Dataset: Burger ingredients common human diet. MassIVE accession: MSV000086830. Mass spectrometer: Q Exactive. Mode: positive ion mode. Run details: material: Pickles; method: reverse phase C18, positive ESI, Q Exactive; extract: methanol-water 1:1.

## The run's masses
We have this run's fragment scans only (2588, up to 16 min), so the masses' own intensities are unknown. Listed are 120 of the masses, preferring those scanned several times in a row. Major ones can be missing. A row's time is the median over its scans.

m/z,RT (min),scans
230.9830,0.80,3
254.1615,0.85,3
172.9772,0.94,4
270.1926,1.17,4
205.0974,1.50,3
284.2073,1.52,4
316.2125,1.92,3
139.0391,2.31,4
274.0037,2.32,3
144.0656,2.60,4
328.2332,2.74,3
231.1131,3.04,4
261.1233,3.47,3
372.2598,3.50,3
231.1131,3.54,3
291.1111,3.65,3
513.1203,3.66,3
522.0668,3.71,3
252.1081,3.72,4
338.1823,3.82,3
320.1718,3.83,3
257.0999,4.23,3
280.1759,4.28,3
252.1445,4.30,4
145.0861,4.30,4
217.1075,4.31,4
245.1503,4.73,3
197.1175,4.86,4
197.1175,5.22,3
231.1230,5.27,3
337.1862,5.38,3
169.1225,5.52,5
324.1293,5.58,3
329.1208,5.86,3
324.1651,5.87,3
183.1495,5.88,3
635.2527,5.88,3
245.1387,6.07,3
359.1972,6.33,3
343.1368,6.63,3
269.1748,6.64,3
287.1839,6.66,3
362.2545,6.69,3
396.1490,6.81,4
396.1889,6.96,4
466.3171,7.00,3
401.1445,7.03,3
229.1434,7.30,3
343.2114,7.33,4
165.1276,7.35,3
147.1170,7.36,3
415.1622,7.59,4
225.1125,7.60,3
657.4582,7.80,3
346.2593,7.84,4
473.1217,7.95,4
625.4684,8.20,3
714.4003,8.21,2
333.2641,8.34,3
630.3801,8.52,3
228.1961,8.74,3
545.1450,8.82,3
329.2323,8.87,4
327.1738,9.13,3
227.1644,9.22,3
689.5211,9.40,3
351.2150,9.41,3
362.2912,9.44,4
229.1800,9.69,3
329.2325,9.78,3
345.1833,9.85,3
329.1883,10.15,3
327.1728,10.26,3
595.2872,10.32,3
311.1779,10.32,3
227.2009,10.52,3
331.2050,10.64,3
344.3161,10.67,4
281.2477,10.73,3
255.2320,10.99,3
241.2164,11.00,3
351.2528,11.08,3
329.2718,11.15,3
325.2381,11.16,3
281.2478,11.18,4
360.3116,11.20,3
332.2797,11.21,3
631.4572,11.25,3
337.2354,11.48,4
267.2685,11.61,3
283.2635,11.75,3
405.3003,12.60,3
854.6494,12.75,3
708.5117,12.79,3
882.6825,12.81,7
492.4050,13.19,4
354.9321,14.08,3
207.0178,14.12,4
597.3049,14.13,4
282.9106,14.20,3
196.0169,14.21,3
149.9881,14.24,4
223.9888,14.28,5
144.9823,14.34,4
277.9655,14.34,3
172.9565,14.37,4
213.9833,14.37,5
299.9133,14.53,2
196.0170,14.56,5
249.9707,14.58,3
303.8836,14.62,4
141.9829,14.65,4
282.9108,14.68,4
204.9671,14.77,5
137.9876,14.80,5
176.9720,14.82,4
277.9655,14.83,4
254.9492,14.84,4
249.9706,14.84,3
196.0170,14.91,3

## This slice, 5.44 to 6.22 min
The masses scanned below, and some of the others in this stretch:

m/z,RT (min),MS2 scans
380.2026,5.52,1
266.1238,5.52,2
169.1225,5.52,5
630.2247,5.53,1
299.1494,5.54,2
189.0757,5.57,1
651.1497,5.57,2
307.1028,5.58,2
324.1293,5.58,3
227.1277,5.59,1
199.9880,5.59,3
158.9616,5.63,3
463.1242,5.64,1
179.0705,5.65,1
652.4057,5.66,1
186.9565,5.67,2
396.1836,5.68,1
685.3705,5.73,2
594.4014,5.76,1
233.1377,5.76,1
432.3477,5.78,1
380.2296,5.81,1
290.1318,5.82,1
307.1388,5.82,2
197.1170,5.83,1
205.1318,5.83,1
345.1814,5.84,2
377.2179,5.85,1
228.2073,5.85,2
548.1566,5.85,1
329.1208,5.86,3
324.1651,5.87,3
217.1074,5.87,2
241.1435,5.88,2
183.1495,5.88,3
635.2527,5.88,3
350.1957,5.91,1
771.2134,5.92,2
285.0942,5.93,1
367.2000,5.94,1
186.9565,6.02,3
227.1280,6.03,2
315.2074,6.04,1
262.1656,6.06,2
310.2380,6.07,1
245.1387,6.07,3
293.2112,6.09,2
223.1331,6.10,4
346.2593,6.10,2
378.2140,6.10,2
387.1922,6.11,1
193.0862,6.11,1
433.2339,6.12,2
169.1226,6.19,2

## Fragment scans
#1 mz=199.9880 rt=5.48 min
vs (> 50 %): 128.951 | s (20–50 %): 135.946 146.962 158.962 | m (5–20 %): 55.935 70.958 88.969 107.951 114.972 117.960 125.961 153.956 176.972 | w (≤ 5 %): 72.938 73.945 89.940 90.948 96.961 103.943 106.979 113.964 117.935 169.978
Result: Reads as inorganic or metal-containing ion.

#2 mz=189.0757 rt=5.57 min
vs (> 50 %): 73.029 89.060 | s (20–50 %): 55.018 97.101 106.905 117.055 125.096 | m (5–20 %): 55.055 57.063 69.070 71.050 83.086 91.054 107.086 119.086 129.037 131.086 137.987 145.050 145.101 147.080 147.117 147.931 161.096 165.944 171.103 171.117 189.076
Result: Tentative composition C8H13O5+.
Peaks:
  55.018: C3H3O+ (C5H10O4 lost)
  55.055: C4H7+ (C4H6O5 lost)
  69.070: C5H9+ (C3H4O5 lost)
  71.050: C4H7O+ (C4H6O4 lost)
  73.029: C3H5O2+ (C5H8O3 lost)
  83.086: C6H11+ (C2H2O5 lost)
  89.060: C4H9O2+ (C4H4O3 lost)
  91.054: C7H7+
  117.055: C5H9O3+ (C3H4O2 lost)
  145.050: C6H9O4+ (C2H4O lost)
  189.076: C8H13O5+ precursor

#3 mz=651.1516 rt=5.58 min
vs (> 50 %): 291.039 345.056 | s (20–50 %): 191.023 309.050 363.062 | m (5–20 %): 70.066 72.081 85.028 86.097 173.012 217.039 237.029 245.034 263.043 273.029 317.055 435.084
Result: Tentative composition C24H36KO18+. This ion alone may not settle the call.

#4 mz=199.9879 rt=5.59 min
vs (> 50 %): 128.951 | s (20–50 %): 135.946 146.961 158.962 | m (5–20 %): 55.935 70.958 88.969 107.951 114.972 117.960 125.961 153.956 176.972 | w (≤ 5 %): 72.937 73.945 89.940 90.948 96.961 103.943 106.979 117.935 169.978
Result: Reads as inorganic or metal-containing ion.

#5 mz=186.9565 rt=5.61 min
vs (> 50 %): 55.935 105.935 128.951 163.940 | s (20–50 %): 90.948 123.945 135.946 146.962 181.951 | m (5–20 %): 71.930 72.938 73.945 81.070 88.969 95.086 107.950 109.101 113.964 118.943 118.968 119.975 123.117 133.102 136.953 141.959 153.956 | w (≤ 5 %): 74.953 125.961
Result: Reads as inorganic or metal-containing ion.

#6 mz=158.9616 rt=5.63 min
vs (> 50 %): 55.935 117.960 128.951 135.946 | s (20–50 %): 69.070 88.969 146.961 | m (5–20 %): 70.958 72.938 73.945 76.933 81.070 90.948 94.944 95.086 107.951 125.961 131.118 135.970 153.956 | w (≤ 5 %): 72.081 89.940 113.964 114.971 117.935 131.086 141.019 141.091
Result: Reads as salt cluster ion.

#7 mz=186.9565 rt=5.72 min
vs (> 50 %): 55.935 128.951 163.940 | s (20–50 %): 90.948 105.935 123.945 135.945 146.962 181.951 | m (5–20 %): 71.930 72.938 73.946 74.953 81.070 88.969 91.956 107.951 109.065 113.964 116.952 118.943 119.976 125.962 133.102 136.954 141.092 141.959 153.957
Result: Reads as inorganic or metal-containing ion.

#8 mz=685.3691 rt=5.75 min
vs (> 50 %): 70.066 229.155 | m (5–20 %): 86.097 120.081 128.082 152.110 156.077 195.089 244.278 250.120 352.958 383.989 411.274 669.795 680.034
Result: Tentative composition C33H49N8O8+.
Peaks:
  70.066: C4H8N+
  86.097: C5H12N+
  120.081: C8H10N+
  128.082: C5H10N3O+
  156.077: C6H10N3O2+
  195.089: C8H11N4O2+
  229.155: C11H21N2O3+
  250.120: C12H16N3O3+
  411.274: C23H39O6+

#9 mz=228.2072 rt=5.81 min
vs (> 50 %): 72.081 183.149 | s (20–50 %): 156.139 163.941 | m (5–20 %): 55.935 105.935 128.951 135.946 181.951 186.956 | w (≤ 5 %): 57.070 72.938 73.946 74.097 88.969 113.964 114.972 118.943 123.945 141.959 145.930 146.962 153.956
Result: Tentative composition C12H26N3O+. A better scan would help confirm this.
Peaks:
  72.081: C4H10N+ (C8H16N2O lost)
  156.139: C9H18NO+ (C3H8N2 lost)
  183.149: C10H19N2O+ (C2H7N lost)

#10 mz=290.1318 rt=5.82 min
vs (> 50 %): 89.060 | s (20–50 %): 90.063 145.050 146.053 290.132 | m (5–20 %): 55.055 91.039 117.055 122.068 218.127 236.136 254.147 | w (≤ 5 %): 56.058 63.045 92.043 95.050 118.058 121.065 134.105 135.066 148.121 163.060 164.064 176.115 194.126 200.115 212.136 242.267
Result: By mass alone: 117.055 C5H9O3+, 91.039 C3H7O3+, 89.060 C4H9O2+, 55.055 C4H7+. Commonly read as 89.060 (polyethylene glycol unit), though other structures fit.

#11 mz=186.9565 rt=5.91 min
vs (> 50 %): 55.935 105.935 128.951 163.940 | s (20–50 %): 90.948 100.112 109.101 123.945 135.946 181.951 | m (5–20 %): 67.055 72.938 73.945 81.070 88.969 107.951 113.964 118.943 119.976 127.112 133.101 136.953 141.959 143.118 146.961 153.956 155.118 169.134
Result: Reads as inorganic or metal-containing ion.

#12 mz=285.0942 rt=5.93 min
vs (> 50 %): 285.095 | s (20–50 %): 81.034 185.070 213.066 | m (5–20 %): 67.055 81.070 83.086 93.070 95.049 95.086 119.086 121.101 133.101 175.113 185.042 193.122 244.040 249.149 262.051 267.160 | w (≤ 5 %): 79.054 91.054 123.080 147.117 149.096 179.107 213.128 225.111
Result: By mass alone: 147.117 C11H15+, 119.086 C9H11+, 95.086 C7H11+, 95.049 C6H7O+, 93.070 C7H9+, 91.054 C7H7+, 83.086 C6H11+, 81.070 C6H9+, 81.034 C5H5O+, 79.054 C6H7+, 67.055 C5H7+.

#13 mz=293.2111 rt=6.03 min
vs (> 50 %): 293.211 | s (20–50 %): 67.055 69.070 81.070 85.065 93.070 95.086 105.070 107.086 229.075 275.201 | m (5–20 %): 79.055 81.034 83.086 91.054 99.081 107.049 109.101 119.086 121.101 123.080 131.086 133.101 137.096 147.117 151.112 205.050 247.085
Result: Composition C18H29O3+; not identified further.
Peaks:
  67.055: C5H7+
  69.070: C5H9+
  79.055: C6H7+
  81.034: C5H5O+
  81.070: C6H9+
  83.086: C6H11+
  85.065: C5H9O+
  91.054: C7H7+
  93.070: C7H9+
  95.086: C7H11+ (C11H18O3 lost)
  99.081: C6H11O+ (C12H18O2 lost)
  105.070: C8H9+ (C10H20O3 lost)
  107.049: C7H7O+ (C11H22O2 lost)
  107.086: C8H11+ (C10H18O3 lost)
  109.101: C8H13+ (C10H16O3 lost)
  119.086: C9H11+ (C9H18O3 lost)
  123.080: C8H11O+ (C10H18O2 lost)
  131.086: C10H11+ (C8H18O3 lost)
  137.096: C9H13O+ (C9H16O2 lost)
  147.117: C11H15+ (C7H14O3 lost)
  151.112: C10H15O+ (C8H14O2 lost)
  275.201: C18H27O2+ (H2O lost)
  293.211: C18H29O3+ precursor

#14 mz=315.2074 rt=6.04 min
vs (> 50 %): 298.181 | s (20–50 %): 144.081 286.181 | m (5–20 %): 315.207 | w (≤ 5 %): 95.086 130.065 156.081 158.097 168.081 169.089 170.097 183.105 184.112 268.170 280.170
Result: C19H27N2O2+; most likely C19H26N2O2 as [M+H]+. No structure assigned.
Peaks:
  144.081: C10H10N+ (C9H17NO2 lost)
  286.181: C18H24NO2+ (CH3N lost)
  298.181: C19H24NO2+ (NH3 lost)
  315.207: C19H27N2O2+ precursor
Structure candidates for C19H26N2O2 [M+H]+, most likely first:
  O=C(O)CCCCCCCC1NCCc2c1[nH]c1ccccc21 (in silico): 17%
  other: 83%

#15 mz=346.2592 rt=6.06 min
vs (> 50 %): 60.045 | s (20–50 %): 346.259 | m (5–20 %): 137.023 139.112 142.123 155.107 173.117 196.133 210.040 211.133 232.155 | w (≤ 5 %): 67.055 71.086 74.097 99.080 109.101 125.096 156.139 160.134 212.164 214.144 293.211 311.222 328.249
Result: Tentative composition C18H36NO5+. This ion alone may not settle the call.
Peaks:
  60.045: C2H6NO+
  99.080: C6H11O+
  137.023: C7H5O3+
  139.112: C9H15O+
  142.123: C8H16NO+
  155.107: C9H15O2+ (C9H21NO3 lost)
  160.134: C8H18NO2+ (C10H18O3 lost)
  173.117: C9H17O3+ (C9H19NO2 lost)
  214.144: C11H20NO3+ (C7H16O2 lost)
  232.155: C11H22NO4+ (C7H14O lost)
  346.259: C18H36NO5+ precursor

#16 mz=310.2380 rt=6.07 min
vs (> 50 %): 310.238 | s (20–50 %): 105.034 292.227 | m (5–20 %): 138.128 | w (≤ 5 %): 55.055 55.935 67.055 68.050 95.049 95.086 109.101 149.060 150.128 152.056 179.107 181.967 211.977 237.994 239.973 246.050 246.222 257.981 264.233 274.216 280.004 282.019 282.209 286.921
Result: Composition C18H32NO3+; not identified further.
Peaks:
  105.034: C7H5O+
  138.128: C9H16N+ (C9H16O3 lost)
  292.227: C18H30NO2+ (H2O lost)
  310.238: C18H32NO3+ precursor

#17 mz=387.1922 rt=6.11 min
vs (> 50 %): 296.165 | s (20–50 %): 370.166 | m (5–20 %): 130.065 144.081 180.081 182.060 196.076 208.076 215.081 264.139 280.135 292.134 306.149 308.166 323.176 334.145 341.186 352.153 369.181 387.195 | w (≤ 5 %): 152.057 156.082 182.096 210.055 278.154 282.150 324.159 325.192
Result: C21H27N2O5+; most likely C21H26N2O5 as [M+H]+. No structure assigned.
Peaks:
  130.065: C9H8N+
  144.081: C10H10N+
  180.081: C13H10N+
  182.060: C12H8NO+
  196.076: C13H10NO+ (C8H17NO4 lost)
  208.076: C14H10NO+ (C7H17NO4 lost)
  210.055: C13H8NO2+ (C8H19NO3 lost)
  215.081: C12H11N2O2+ (C9H16O3 lost)
  264.139: C18H18NO+ (C3H9NO4 lost)
  280.135: C18H18NO2+ (C3H9NO3 lost)
  292.134: C19H18NO2+
  296.165: C19H22NO2+ (C2H5NO3 lost)
  306.149: C20H20NO2+
  308.166: C20H22NO2+ (CH5NO3 lost)
  323.176: C20H23N2O2+ (CH2O2 + H2O lost)
  325.192: C20H25N2O2+ (CH2O3 lost)
  334.145: C21H20NO3+ (2 H2O + NH3 lost)
  341.186: C20H25N2O3+ (CH2O2 lost)
  369.181: C21H25N2O4+ (H2O lost)
  370.166: C21H24NO5+ (NH3 lost)
  387.195: C21H27N2O5+ precursor

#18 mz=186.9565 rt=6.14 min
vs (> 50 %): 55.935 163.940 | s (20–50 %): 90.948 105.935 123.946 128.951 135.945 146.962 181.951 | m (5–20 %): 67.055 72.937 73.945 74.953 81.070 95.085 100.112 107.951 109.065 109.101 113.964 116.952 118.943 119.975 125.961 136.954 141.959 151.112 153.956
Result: Reads as inorganic or metal-containing ion.

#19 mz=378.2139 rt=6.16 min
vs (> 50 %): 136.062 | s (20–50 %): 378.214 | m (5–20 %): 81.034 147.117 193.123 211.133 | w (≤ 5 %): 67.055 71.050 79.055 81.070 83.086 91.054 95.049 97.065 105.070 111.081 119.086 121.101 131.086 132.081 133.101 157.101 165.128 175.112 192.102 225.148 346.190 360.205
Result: C18H28N5O4+; most likely C18H27N5O4 as [M+H]+. No structure assigned.
Peaks:
  81.034: C5H5O+
  83.086: C6H11+
  136.062: C5H6N5+
  147.117: C11H15+
  193.123: C12H17O2+ (C6H11N5O2 lost)
  211.133: C12H19O3+ (C6H9N5O lost)
  378.214: C18H28N5O4+ precursor

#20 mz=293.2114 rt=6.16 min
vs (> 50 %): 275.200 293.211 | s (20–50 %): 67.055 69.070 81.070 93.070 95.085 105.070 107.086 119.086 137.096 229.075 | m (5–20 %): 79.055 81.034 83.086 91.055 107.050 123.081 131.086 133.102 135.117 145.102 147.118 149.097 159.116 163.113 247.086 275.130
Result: C18H29O3+; most likely C18H28O3 as [M+H]+. No structure assigned. Class: Fatty Acyls.
Peaks:
  67.055: C5H7+
  69.070: C5H9+
  79.055: C6H7+
  81.034: C5H5O+
  81.070: C6H9+
  83.086: C6H11+
  91.055: C7H7+
  93.070: C7H9+
  95.085: C7H11+ (C11H18O3 lost)
  105.070: C8H9+ (C10H20O3 lost)
  107.050: C7H7O+ (C11H22O2 lost)
  107.086: C8H11+ (C10H18O3 lost)
  119.086: C9H11+ (C9H18O3 lost)
  123.081: C8H11O+ (C10H18O2 lost)
  131.086: C10H11+ (C8H18O3 lost)
  137.096: C9H13O+ (C9H16O2 lost)
  145.102: C11H13+ (C7H16O3 lost)
  147.118: C11H15+ (C7H14O3 lost)
  149.097: C10H13O+ (C8H16O2 lost)
  159.116: C12H15+ (C6H14O3 lost)
  275.200: C18H27O2+ (H2O lost)
  293.211: C18H29O3+ precursor

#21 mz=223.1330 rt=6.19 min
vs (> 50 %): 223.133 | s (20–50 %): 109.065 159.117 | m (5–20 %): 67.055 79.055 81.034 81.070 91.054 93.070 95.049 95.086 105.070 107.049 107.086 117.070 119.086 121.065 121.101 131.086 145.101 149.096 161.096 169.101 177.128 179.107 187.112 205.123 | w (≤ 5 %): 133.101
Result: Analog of Rupestonic acid (C=C(C(=O)O)C1CCC(C)C2CC(=O)C(C)=C2C1); mass difference -26.0157, -C2H2. So [M+H]+ of C13H18O3. Treat the relationship as a lead only.
Peaks:
  67.055: C5H7+ (C8H12O3 lost)
  79.055: C6H7+ (C7H12O3 lost)
  81.070: C6H9+ (C7H10O3 lost)
  91.054: C7H7+ (C6H12O3 lost)
  93.070: C7H9+ (C6H10O3 lost)
  95.049: C6H7O+ (C7H12O2 lost)
  95.086: C7H11+ (C6H8O3 lost)
  105.070: C8H9+ (C5H10O3 lost)
  107.086: C8H11+ (C5H8O3 lost)
  109.065: C7H9O+ (C6H10O2 lost)
  117.070: C9H9+ (C4H10O3 lost)
  119.086: C9H11+ (C4H8O3 lost)
  121.065: C8H9O+ (C5H10O2 lost)
  131.086: C10H11+ (C3H8O3 lost)
  145.101: C11H13+ (C2H6O3 lost)
  149.096: C10H13O+ (C3H6O2 lost)
  159.117: C12H15+ (CH2O2 + H2O lost)
  161.096: C11H13O+ (C2H6O2 lost)
  169.101: C13H13+ (3 H2O lost)
  177.128: C12H17O+ (CH2O2 lost)
  187.112: C13H15O+ (2 H2O lost)
  205.123: C13H17O2+ (H2O lost)
  223.133: C13H19O3+ precursor

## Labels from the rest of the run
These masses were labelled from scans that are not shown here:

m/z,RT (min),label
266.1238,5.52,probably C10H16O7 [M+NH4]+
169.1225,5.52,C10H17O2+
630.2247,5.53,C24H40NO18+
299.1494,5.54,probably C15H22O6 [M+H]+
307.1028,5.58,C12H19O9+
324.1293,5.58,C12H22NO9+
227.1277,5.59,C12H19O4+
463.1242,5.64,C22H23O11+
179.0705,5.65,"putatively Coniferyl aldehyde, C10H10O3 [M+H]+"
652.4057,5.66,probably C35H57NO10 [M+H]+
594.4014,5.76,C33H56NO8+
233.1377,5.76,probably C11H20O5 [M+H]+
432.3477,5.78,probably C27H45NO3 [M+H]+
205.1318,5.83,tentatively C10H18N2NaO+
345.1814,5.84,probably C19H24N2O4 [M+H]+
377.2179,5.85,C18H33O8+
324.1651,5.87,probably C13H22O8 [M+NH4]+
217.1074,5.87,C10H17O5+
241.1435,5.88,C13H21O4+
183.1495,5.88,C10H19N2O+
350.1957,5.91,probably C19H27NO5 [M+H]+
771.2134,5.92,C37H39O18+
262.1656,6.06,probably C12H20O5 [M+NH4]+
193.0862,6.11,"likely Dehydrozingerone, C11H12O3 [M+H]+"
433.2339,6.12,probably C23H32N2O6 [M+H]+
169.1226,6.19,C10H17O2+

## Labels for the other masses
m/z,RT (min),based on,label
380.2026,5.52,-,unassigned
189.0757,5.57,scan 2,tentatively C8H13O5+
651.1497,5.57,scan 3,tentatively C24H36KO18+
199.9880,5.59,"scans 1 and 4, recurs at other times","probably an inorganic or metal-containing ion (perhaps background, or a peak's tail)"
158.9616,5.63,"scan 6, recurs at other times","probably a salt cluster ion (perhaps background, or a peak's tail)"
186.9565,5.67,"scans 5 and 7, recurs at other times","probably an inorganic or metal-containing ion (perhaps background, or a peak's tail)"
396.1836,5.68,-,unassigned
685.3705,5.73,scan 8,tentatively C33H49N8O8+
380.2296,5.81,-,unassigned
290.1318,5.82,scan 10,unassigned
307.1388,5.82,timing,probably [M+H]+ of the molecule that gives 324.1651 (C13H22O8)
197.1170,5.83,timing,probably [M+H-2H2O]+ of the molecule that gives 233.1377 (C11H20O5)
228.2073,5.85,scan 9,tentatively C12H26N3O+
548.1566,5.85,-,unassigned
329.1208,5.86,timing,probably [M+Na]+ of the molecule that gives 324.1651 (C13H22O8)
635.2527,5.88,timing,probably [2M+Na]+ of the molecule that gives 324.1651 (C13H22O8)
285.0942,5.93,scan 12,unassigned
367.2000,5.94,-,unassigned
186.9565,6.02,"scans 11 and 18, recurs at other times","probably an inorganic or metal-containing ion (perhaps background, or a peak's tail)"
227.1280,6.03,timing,probably [M+H-H2O]+ of the molecule that gives 262.1656 (C12H20O5)
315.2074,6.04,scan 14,probably C19H26N2O2 [M+H]+
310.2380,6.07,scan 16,C18H32NO3+
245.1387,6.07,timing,probably [M+H]+ of the molecule that gives 262.1656 (C12H20O5)
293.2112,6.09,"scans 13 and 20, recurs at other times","probably C18H28O3 [M+H]+ (perhaps background, or a peak's tail)"
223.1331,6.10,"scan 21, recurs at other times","probably C13H18O3 [M+H]+ (perhaps background, or a peak's tail)"
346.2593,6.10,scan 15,tentatively C18H36NO5+
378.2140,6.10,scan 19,probably C18H27N5O4 [M+H]+
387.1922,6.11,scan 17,probably C21H26N2O5 [M+H]+

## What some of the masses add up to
- At 5.76 min, 2 masses probably come from one molecule, C11H20O5: 233.1377 [M+H]+ and 197.1170 [M+H-2H2O]+.
- At 5.87 min, 4 masses probably come from one molecule, C13H22O8: 324.1651 [M+NH4]+, 307.1388 [M+H]+, 329.1208 [M+Na]+ and 635.2527 [2M+Na]+.
- At 6.06 min, 3 masses probably come from one molecule, C12H20O5: 262.1656 [M+NH4]+, 245.1387 [M+H]+ and 227.1280 [M+H-H2O]+.